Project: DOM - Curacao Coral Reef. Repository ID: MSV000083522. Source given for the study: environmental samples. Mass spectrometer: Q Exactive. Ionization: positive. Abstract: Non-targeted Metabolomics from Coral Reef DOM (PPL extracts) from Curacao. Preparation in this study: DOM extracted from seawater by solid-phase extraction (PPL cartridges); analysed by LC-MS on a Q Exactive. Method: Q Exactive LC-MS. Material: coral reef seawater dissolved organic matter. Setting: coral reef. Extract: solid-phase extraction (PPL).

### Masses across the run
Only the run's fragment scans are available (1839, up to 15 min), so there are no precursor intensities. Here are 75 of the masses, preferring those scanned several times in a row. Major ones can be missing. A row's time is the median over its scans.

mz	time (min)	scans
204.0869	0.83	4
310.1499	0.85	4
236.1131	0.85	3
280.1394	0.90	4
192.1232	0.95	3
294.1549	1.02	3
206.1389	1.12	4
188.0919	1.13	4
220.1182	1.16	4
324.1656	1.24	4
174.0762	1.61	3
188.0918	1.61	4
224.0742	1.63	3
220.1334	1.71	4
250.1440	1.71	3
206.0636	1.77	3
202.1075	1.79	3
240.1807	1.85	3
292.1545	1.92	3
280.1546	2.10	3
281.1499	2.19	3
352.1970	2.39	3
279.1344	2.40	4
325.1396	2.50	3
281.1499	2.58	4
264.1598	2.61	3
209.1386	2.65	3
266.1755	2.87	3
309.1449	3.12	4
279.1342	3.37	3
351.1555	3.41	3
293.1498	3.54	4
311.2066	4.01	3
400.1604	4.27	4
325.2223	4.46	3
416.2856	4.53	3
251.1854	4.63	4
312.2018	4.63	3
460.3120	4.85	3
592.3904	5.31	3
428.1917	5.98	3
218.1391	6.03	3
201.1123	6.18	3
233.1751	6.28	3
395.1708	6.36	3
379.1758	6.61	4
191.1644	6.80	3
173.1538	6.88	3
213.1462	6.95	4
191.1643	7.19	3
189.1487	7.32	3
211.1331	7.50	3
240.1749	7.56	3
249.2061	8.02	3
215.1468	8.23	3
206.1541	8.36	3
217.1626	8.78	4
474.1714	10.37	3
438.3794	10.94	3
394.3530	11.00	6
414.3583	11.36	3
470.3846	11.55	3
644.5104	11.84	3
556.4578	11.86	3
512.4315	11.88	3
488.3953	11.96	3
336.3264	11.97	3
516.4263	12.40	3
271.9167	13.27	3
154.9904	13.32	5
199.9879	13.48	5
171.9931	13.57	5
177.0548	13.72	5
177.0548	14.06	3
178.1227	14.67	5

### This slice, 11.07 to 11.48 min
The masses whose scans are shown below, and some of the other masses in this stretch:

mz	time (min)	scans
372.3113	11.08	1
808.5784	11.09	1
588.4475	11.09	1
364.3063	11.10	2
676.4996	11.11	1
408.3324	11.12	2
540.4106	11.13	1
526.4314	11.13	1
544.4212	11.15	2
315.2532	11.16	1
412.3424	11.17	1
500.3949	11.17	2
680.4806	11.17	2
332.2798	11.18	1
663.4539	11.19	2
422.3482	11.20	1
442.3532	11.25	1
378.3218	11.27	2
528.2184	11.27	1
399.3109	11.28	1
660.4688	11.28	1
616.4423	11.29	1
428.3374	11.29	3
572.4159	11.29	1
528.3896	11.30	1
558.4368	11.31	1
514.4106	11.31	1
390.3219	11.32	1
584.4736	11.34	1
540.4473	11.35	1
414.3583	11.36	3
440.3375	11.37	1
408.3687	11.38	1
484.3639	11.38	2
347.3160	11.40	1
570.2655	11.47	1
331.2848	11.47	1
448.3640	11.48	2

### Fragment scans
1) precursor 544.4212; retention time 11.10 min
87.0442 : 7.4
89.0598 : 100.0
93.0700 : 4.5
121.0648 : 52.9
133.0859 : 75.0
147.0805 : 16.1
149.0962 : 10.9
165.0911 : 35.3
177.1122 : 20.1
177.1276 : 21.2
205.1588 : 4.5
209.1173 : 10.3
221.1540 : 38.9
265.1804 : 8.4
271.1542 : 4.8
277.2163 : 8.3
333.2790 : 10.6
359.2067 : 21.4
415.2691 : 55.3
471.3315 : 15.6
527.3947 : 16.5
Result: C30H58NO7+; most likely C30H54O7 as [M+NH4]+. No structure assigned. Confidence 0.99. Class: Benzene and substituted derivatives.
Assigned peaks:
m/z 87.0442 C4H7O2+
m/z 93.0700 C7H9+
m/z 121.0648 C8H9O+
m/z 147.0805 C10H11O+
m/z 149.0962 C10H13O+
m/z 165.0911 C10H13O2+
m/z 177.1276 C12H17O+
m/z 205.1588 C14H21O+
m/z 209.1173 C12H17O3+
m/z 221.1540 C14H21O2+
m/z 265.1804 C16H25O3+
m/z 271.1542 C14H23O5+
m/z 277.2163 C18H29O2+
m/z 359.2067 C18H31O7+ (C12H27N lost)
m/z 415.2691 C22H39O7+ (C8H19N lost)
m/z 471.3315 C26H47O7+ (C4H11N lost)
m/z 527.3947 C30H55O7+ (NH3 lost)

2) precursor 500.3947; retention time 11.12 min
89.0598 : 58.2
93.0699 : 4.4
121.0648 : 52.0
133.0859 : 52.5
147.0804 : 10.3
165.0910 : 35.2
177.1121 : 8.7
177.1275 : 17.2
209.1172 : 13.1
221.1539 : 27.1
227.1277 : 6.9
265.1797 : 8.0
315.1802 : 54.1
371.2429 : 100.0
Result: The ion is C28H54NO6+. Confidence 1.00. Class: Benzene and substituted derivatives.
Assigned peaks:
m/z 93.0699 C7H9+
m/z 121.0648 C8H9O+
m/z 147.0804 C10H11O+
m/z 165.0910 C10H13O2+
m/z 177.1275 C12H17O+
m/z 209.1172 C12H17O3+
m/z 221.1539 C14H21O2+
m/z 227.1277 C12H19O4+
m/z 265.1797 C16H25O3+
m/z 315.1802 C16H27O6+ (C12H27N lost)
m/z 371.2429 C20H35O6+ (C8H19N lost)

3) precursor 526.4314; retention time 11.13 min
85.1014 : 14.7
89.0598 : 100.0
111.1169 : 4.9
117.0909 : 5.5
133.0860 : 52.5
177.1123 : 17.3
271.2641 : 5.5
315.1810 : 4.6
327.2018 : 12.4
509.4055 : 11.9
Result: C27H60NO8+; most likely C27H56O8 as [M+NH4]+. No structure assigned. Confidence 0.94. Class: Organooxygen compounds.
Candidates for C27H56O8 [M+NH4]+, with the chance of each:
CCCCCCCCCCCCCOCCOCCOCCOCCOCCOCCOCCO: 19%
CCCCCCCCCCCC(C)OCCOCCOCCOCCOCCOCCOCCO (in silico): 10%
none of these: 71%
Assigned peaks:
m/z 85.1014 C6H13+
m/z 111.1169 C8H15+
m/z 117.0909 C6H13O2+
m/z 271.2641 C17H35O2+
m/z 327.2018 C14H31O8+ (C13H29N lost)
m/z 509.4055 C27H57O8+ (NH3 lost)

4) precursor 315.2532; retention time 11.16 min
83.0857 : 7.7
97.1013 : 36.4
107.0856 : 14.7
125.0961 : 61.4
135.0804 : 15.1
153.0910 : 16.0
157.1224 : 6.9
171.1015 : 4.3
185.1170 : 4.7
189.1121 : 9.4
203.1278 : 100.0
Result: C18H35O4+; most likely C18H34O4 as [M+H]+. No structure assigned. Confidence 0.99. Class: Fatty Acyls.
Assigned peaks:
m/z 83.0857 C6H11+
m/z 97.1013 C7H13+
m/z 107.0856 C8H11+
m/z 125.0961 C8H13O+ (C10H22O3 lost)
m/z 135.0804 C9H11O+
m/z 153.0910 C9H13O2+
m/z 157.1224 C9H17O2+ (C9H18O2 lost)
m/z 171.1015 C9H15O3+ (C9H20O lost)
m/z 185.1170 C10H17O3+ (C8H18O lost)
m/z 189.1121 C9H17O4+ (C9H18 lost)
m/z 203.1278 C10H19O4+ (C8H16 lost)

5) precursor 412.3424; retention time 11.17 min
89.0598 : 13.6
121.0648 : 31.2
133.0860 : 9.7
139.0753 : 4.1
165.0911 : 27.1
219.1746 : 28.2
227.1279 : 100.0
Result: The ion is C24H46NO4+. Confidence 1.00.
Assigned peaks:
m/z 121.0648 C8H9O+
m/z 139.0753 C8H11O2+
m/z 165.0911 C10H13O2+
m/z 219.1746 C15H23O+
m/z 227.1279 C12H19O4+ (C12H27N lost)

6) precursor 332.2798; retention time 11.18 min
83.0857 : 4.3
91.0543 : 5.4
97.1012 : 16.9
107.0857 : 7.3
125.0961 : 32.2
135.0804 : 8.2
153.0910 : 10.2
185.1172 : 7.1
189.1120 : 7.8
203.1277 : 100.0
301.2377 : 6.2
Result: Elutes with scan 4, and together they fit one molecule, C18H34O4, as [M+H]+ there and [M+NH4]+ here. The ion is then C18H38NO4+.
Candidates for C18H34O4 [M+NH4]+, with the chance of each:
10-octoxy-10-oxodecanoic acid, CCCCCCCCOC(=O)CCCCCCCCC(=O)O: 8%
1-O-methyl 9-O-octyl nonanedioate, CCCCCCCCOC(=O)CCCCCCCC(=O)OC: 6%
none of these: 86%
Assigned peaks:
m/z 83.0857 C6H11+
m/z 91.0543 C7H7+
m/z 97.1012 C7H13+
m/z 107.0857 C8H11+
m/z 125.0961 C8H13O+
m/z 135.0804 C9H11O+
m/z 153.0910 C9H13O2+
m/z 189.1120 C9H17O4+ (C9H21N lost)
m/z 203.1277 C10H19O4+ (C8H19N lost)
m/z 301.2377 C17H33O4+ (CH5N lost)

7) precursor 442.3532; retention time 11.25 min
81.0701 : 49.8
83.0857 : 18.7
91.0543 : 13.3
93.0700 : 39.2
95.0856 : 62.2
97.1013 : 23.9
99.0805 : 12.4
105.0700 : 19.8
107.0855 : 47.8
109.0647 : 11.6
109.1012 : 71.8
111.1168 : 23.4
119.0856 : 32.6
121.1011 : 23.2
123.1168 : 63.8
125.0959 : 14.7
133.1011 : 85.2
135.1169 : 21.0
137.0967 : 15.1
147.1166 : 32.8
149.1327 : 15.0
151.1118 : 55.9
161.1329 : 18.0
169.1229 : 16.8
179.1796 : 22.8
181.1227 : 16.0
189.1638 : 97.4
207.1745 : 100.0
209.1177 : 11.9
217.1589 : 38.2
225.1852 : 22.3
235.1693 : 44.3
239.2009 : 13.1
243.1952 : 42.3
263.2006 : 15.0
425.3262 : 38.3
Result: The ion is C25H48NO5+. Confidence 1.00.
Assigned peaks:
m/z 81.0701 C6H9+
m/z 83.0857 C6H11+
m/z 91.0543 C7H7+
m/z 93.0700 C7H9+
m/z 95.0856 C7H11+
m/z 97.1013 C7H13+
m/z 99.0805 C6H11O+
m/z 105.0700 C8H9+
m/z 107.0855 C8H11+
m/z 109.0647 C7H9O+
m/z 109.1012 C8H13+
m/z 111.1168 C8H15+
m/z 119.0856 C9H11+
m/z 121.1011 C9H13+
m/z 123.1168 C9H15+
m/z 125.0959 C8H13O+
m/z 133.1011 C10H13+
m/z 135.1169 C10H15+
m/z 137.0967 C9H13O+
m/z 147.1166 C11H15+
m/z 149.1327 C11H17+
m/z 151.1118 C10H15O+
m/z 161.1329 C12H17+
m/z 169.1229 C10H17O2+
m/z 179.1796 C13H23+
m/z 181.1227 C11H17O2+
m/z 189.1638 C14H21+
m/z 207.1745 C14H23O+
m/z 209.1177 C12H17O3+
m/z 217.1589 C15H21O+
m/z 225.1852 C14H25O2+
m/z 235.1693 C15H23O2+
m/z 239.2009 C15H27O2+
m/z 243.1952 C14H27O3+ (C11H21NO2 lost)
m/z 425.3262 C25H45O5+ (NH3 lost)

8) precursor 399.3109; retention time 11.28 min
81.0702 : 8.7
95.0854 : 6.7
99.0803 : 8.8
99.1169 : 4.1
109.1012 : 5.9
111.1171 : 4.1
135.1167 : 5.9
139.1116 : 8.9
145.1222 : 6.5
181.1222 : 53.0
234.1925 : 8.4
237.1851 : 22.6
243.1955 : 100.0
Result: C23H43O5+; most likely C23H42O5 as [M+H]+. No structure assigned. Confidence 0.82.
Assigned peaks:
m/z 81.0702 C6H9+
m/z 95.0854 C7H11+
m/z 99.0803 C6H11O+
m/z 99.1169 C7H15+
m/z 109.1012 C8H13+
m/z 111.1171 C8H15+
m/z 135.1167 C10H15+
m/z 139.1116 C9H15O+
m/z 145.1222 C8H17O2+
m/z 181.1222 C11H17O2+
m/z 237.1851 C15H25O2+ (C8H18O3 lost)
m/z 243.1955 C14H27O3+ (C9H16O2 lost)

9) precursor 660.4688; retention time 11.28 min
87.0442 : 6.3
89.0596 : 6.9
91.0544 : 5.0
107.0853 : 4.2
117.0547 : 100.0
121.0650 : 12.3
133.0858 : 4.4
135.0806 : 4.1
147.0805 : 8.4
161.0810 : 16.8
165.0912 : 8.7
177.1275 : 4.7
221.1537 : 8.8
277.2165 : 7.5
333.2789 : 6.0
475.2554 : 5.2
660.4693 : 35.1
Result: Ion formula probably C35H66NO10+. Confidence 0.65.
Assigned peaks:
m/z 87.0442 C4H7O2+
m/z 91.0544 C7H7+
m/z 107.0853 C8H11+
m/z 117.0547 C5H9O3+
m/z 121.0650 C8H9O+
m/z 135.0806 C9H11O+
m/z 147.0805 C10H11O+
m/z 161.0810 C7H13O4+
m/z 165.0912 C10H13O2+
m/z 177.1275 C12H17O+
m/z 221.1537 C14H21O2+
m/z 277.2165 C18H29O2+
m/z 333.2789 C22H37O2+
m/z 475.2554 C23H39O10+ (C12H27N lost)
m/z 660.4693 precursor

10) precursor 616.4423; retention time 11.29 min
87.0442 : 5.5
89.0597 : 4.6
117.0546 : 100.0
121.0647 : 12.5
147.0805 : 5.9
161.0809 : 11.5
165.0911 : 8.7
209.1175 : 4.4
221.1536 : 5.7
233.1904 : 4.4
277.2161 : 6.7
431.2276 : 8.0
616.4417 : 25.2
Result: C33H62NO9+; most likely C33H58O9 as [M+NH4]+. No structure assigned. Confidence 0.99. Class: Benzene and substituted derivatives.
Assigned peaks:
m/z 87.0442 C4H7O2+
m/z 117.0546 C5H9O3+
m/z 121.0647 C8H9O+
m/z 147.0805 C10H11O+
m/z 161.0809 C7H13O4+
m/z 165.0911 C10H13O2+
m/z 209.1175 C12H17O3+
m/z 221.1536 C14H21O2+
m/z 233.1904 C16H25O+
m/z 277.2161 C18H29O2+
m/z 431.2276 C21H35O9+ (C12H27N lost)
m/z 616.4417 precursor

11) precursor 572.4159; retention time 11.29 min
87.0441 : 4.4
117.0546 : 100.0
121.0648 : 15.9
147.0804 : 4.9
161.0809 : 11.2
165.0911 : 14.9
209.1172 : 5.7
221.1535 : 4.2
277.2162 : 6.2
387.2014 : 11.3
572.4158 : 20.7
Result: C31H58NO8+; most likely C31H54O8 as [M+NH4]+. No structure assigned. Confidence 0.98. Class: Phenol ethers.
Candidates for C31H54O8 [M+NH4]+, with the chance of each:
CCCCCCCCCCCCc1ccc(OCCOCCOCCOCCOCCOCC(=O)OC)cc1 (in silico): 18%
none of these: 82%
Assigned peaks:
m/z 87.0441 C4H7O2+
m/z 117.0546 C5H9O3+
m/z 121.0648 C8H9O+
m/z 147.0804 C10H11O+
m/z 161.0809 C7H13O4+
m/z 165.0911 C10H13O2+
m/z 209.1172 C12H17O3+
m/z 221.1535 C14H21O2+
m/z 277.2162 C18H29O2+
m/z 387.2014 C19H31O8+ (C12H27N lost)
m/z 572.4158 precursor

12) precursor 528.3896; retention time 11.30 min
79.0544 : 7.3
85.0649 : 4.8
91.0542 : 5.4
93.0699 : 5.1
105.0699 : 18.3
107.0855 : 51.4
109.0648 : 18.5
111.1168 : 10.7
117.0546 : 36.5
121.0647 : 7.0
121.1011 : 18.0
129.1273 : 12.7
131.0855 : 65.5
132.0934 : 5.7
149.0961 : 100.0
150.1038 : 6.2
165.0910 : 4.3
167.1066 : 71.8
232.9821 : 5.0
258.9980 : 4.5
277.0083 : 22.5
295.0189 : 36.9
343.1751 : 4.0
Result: Ion formula probably C29H54NO7+. Confidence 0.57.
Assigned peaks:
m/z 79.0544 C6H7+
m/z 85.0649 C5H9O+
m/z 91.0542 C7H7+
m/z 93.0699 C7H9+
m/z 105.0699 C8H9+
m/z 107.0855 C8H11+
m/z 109.0648 C7H9O+
m/z 111.1168 C8H15+
m/z 117.0546 C5H9O3+
m/z 121.0647 C8H9O+
m/z 121.1011 C9H13+
m/z 129.1273 C8H17O+
m/z 131.0855 C10H11+
m/z 149.0961 C10H13O+
m/z 165.0910 C10H13O2+
m/z 167.1066 C10H15O2+
m/z 343.1751 C17H27O7+ (C12H27N lost)

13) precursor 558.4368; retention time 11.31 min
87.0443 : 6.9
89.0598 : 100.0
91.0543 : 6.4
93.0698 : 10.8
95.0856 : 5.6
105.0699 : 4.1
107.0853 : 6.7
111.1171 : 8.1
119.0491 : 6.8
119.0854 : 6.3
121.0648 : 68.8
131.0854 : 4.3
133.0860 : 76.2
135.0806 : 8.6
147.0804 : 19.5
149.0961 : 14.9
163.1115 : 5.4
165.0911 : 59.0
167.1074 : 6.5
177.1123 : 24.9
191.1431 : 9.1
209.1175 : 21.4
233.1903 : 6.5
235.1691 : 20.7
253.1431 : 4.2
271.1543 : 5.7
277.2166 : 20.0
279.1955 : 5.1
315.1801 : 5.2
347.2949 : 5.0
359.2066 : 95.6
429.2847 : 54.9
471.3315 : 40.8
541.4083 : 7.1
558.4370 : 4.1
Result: Ion formula probably C31H60NO7+. Confidence 0.87.
Assigned peaks:
m/z 87.0443 C4H7O2+
m/z 91.0543 C7H7+
m/z 93.0698 C7H9+
m/z 95.0856 C7H11+
m/z 105.0699 C8H9+
m/z 107.0853 C8H11+
m/z 111.1171 C8H15+
m/z 119.0491 C8H7O+
m/z 119.0854 C9H11+
m/z 121.0648 C8H9O+
m/z 131.0854 C10H11+
m/z 135.0806 C9H11O+
m/z 147.0804 C10H11O+
m/z 149.0961 C10H13O+
m/z 163.1115 C11H15O+
m/z 165.0911 C10H13O2+
m/z 167.1074 C10H15O2+
m/z 191.1431 C13H19O+
m/z 209.1175 C12H17O3+
m/z 233.1903 C16H25O+
m/z 235.1691 C15H23O2+
m/z 253.1431 C14H21O4+
m/z 271.1543 C14H23O5+
m/z 277.2166 C18H29O2+
m/z 279.1955 C17H27O3+
m/z 315.1801 C16H27O6+
m/z 359.2066 C18H31O7+ (C13H29N lost)
m/z 429.2847 C23H41O7+ (C8H19N lost)
m/z 471.3315 C26H47O7+ (C5H13N lost)
m/z 541.4083 C31H57O7+ (NH3 lost)
m/z 558.4370 precursor

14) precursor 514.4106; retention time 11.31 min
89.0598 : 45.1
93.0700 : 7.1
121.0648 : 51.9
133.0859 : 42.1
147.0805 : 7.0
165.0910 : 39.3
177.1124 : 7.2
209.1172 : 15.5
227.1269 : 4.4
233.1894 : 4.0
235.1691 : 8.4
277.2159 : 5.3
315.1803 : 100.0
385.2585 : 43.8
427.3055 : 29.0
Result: C29H56NO6+; most likely C29H52O6 as [M+NH4]+. No structure assigned. Confidence 0.94.
Assigned peaks:
m/z 93.0700 C7H9+
m/z 121.0648 C8H9O+
m/z 147.0805 C10H11O+
m/z 165.0910 C10H13O2+
m/z 209.1172 C12H17O3+
m/z 227.1269 C12H19O4+
m/z 233.1894 C16H25O+
m/z 235.1691 C15H23O2+
m/z 277.2159 C18H29O2+
m/z 315.1803 C16H27O6+ (C13H29N lost)
m/z 385.2585 C21H37O6+ (C8H19N lost)
m/z 427.3055 C24H43O6+ (C5H13N lost)

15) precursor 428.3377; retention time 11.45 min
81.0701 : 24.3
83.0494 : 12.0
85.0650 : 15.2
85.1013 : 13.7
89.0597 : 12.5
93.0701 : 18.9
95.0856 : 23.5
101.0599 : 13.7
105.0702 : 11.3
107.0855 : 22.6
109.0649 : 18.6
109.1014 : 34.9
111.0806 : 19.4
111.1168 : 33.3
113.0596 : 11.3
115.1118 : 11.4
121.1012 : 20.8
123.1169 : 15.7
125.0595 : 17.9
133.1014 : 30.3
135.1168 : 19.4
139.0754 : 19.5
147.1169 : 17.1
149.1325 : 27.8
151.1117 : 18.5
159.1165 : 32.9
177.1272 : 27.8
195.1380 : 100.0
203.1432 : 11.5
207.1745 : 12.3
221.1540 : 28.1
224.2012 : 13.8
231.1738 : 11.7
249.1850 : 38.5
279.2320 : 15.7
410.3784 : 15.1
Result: Ion formula probably C24H46NO5+. This ion alone may not settle the call. Confidence 0.76.
Assigned peaks:
m/z 81.0701 C6H9+
m/z 83.0494 C5H7O+
m/z 85.0650 C5H9O+
m/z 85.1013 C6H13+
m/z 93.0701 C7H9+
m/z 95.0856 C7H11+
m/z 101.0599 C5H9O2+
m/z 105.0702 C8H9+
m/z 107.0855 C8H11+
m/z 109.0649 C7H9O+
m/z 109.1014 C8H13+
m/z 111.0806 C7H11O+
m/z 111.1168 C8H15+
m/z 113.0596 C6H9O2+
m/z 115.1118 C7H15O+
m/z 121.1012 C9H13+
m/z 123.1169 C9H15+
m/z 125.0595 C7H9O2+
m/z 133.1014 C10H13+
m/z 135.1168 C10H15+
m/z 139.0754 C8H11O2+
m/z 147.1169 C11H15+
m/z 149.1325 C11H17+
m/z 151.1117 C10H15O+
m/z 159.1165 C12H15+
m/z 177.1272 C12H17O+
m/z 195.1380 C12H19O2+
m/z 203.1432 C14H19O+
m/z 207.1745 C14H23O+
m/z 221.1540 C14H21O2+
m/z 224.2012 C14H26NO+
m/z 231.1738 C16H23O+
m/z 279.2320 C18H31O2+ (C6H15NO3 lost)

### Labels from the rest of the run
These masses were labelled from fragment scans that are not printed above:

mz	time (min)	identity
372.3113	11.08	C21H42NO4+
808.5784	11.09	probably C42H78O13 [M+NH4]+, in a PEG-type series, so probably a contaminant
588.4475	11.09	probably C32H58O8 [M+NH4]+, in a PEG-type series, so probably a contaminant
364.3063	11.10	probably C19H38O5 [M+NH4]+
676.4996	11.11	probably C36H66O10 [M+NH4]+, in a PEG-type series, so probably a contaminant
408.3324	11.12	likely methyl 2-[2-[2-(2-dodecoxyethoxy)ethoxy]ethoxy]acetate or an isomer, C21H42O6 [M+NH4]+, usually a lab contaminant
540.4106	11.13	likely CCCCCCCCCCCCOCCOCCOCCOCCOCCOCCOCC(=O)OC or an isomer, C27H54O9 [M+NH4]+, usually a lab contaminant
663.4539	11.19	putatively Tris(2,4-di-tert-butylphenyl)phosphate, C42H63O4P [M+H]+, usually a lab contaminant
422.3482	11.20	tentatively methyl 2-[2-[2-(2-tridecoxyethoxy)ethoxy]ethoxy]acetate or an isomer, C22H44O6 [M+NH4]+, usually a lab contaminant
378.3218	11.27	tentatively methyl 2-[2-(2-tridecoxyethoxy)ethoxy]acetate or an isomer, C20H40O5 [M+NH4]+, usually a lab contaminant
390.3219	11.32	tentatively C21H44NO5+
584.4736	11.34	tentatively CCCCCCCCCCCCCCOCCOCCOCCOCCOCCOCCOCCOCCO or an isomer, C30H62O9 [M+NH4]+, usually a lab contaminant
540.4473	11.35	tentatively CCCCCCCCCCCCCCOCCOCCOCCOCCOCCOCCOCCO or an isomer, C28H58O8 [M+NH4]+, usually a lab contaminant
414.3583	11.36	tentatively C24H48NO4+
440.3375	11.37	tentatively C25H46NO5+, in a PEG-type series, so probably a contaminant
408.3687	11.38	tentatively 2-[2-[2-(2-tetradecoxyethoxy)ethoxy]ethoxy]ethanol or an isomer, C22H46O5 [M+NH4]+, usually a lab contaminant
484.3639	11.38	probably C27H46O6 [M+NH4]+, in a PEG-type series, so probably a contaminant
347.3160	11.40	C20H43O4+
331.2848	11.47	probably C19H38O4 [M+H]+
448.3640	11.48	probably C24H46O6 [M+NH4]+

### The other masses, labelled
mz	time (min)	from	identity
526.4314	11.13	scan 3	probably C27H56O8 [M+NH4]+, in a PEG-type series, so probably a contaminant
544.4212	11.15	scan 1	probably C30H54O7 [M+NH4]+, in a PEG-type series, so probably a contaminant
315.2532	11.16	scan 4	probably C18H34O4 [M+H]+
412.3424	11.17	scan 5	C24H46NO4+, in a PEG-type series, so probably a contaminant
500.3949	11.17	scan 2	C28H54NO6+, in a PEG-type series, so probably a contaminant
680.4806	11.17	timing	probably [M+NH4]+ of the molecule that gives 663.4539 (putatively Tris(2,4-di-tert-butylphenyl)phosphate), usually a lab contaminant
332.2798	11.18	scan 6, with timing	probably [M+NH4]+ of the molecule that gives 315.2532 (C18H34O4)
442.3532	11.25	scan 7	C25H48NO5+
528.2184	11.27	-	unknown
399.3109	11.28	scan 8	probably C23H42O5 [M+H]+
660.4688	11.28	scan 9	tentatively C35H66NO10+, in a PEG-type series, so probably a contaminant
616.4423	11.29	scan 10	probably C33H58O9 [M+NH4]+, in a PEG-type series, so probably a contaminant
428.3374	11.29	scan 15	tentatively C24H46NO5+
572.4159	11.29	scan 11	probably C31H54O8 [M+NH4]+, in a PEG-type series, so probably a contaminant
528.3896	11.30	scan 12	tentatively C29H54NO7+, in a PEG-type series, so probably a contaminant
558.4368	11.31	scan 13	tentatively C31H60NO7+
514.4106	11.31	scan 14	probably C29H52O6 [M+NH4]+
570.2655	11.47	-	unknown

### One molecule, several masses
- At 11.16 min, 2 masses probably come from one molecule, C18H34O4: 315.2532 [M+H]+ and 332.2798 [M+NH4]+.
- At 11.19 min, 2 masses probably come from one molecule, putatively Tris(2,4-di-tert-butylphenyl)phosphate (C42H63O4P), usually a lab contaminant: 663.4539 [M+H]+ and 680.4806 [M+NH4]+.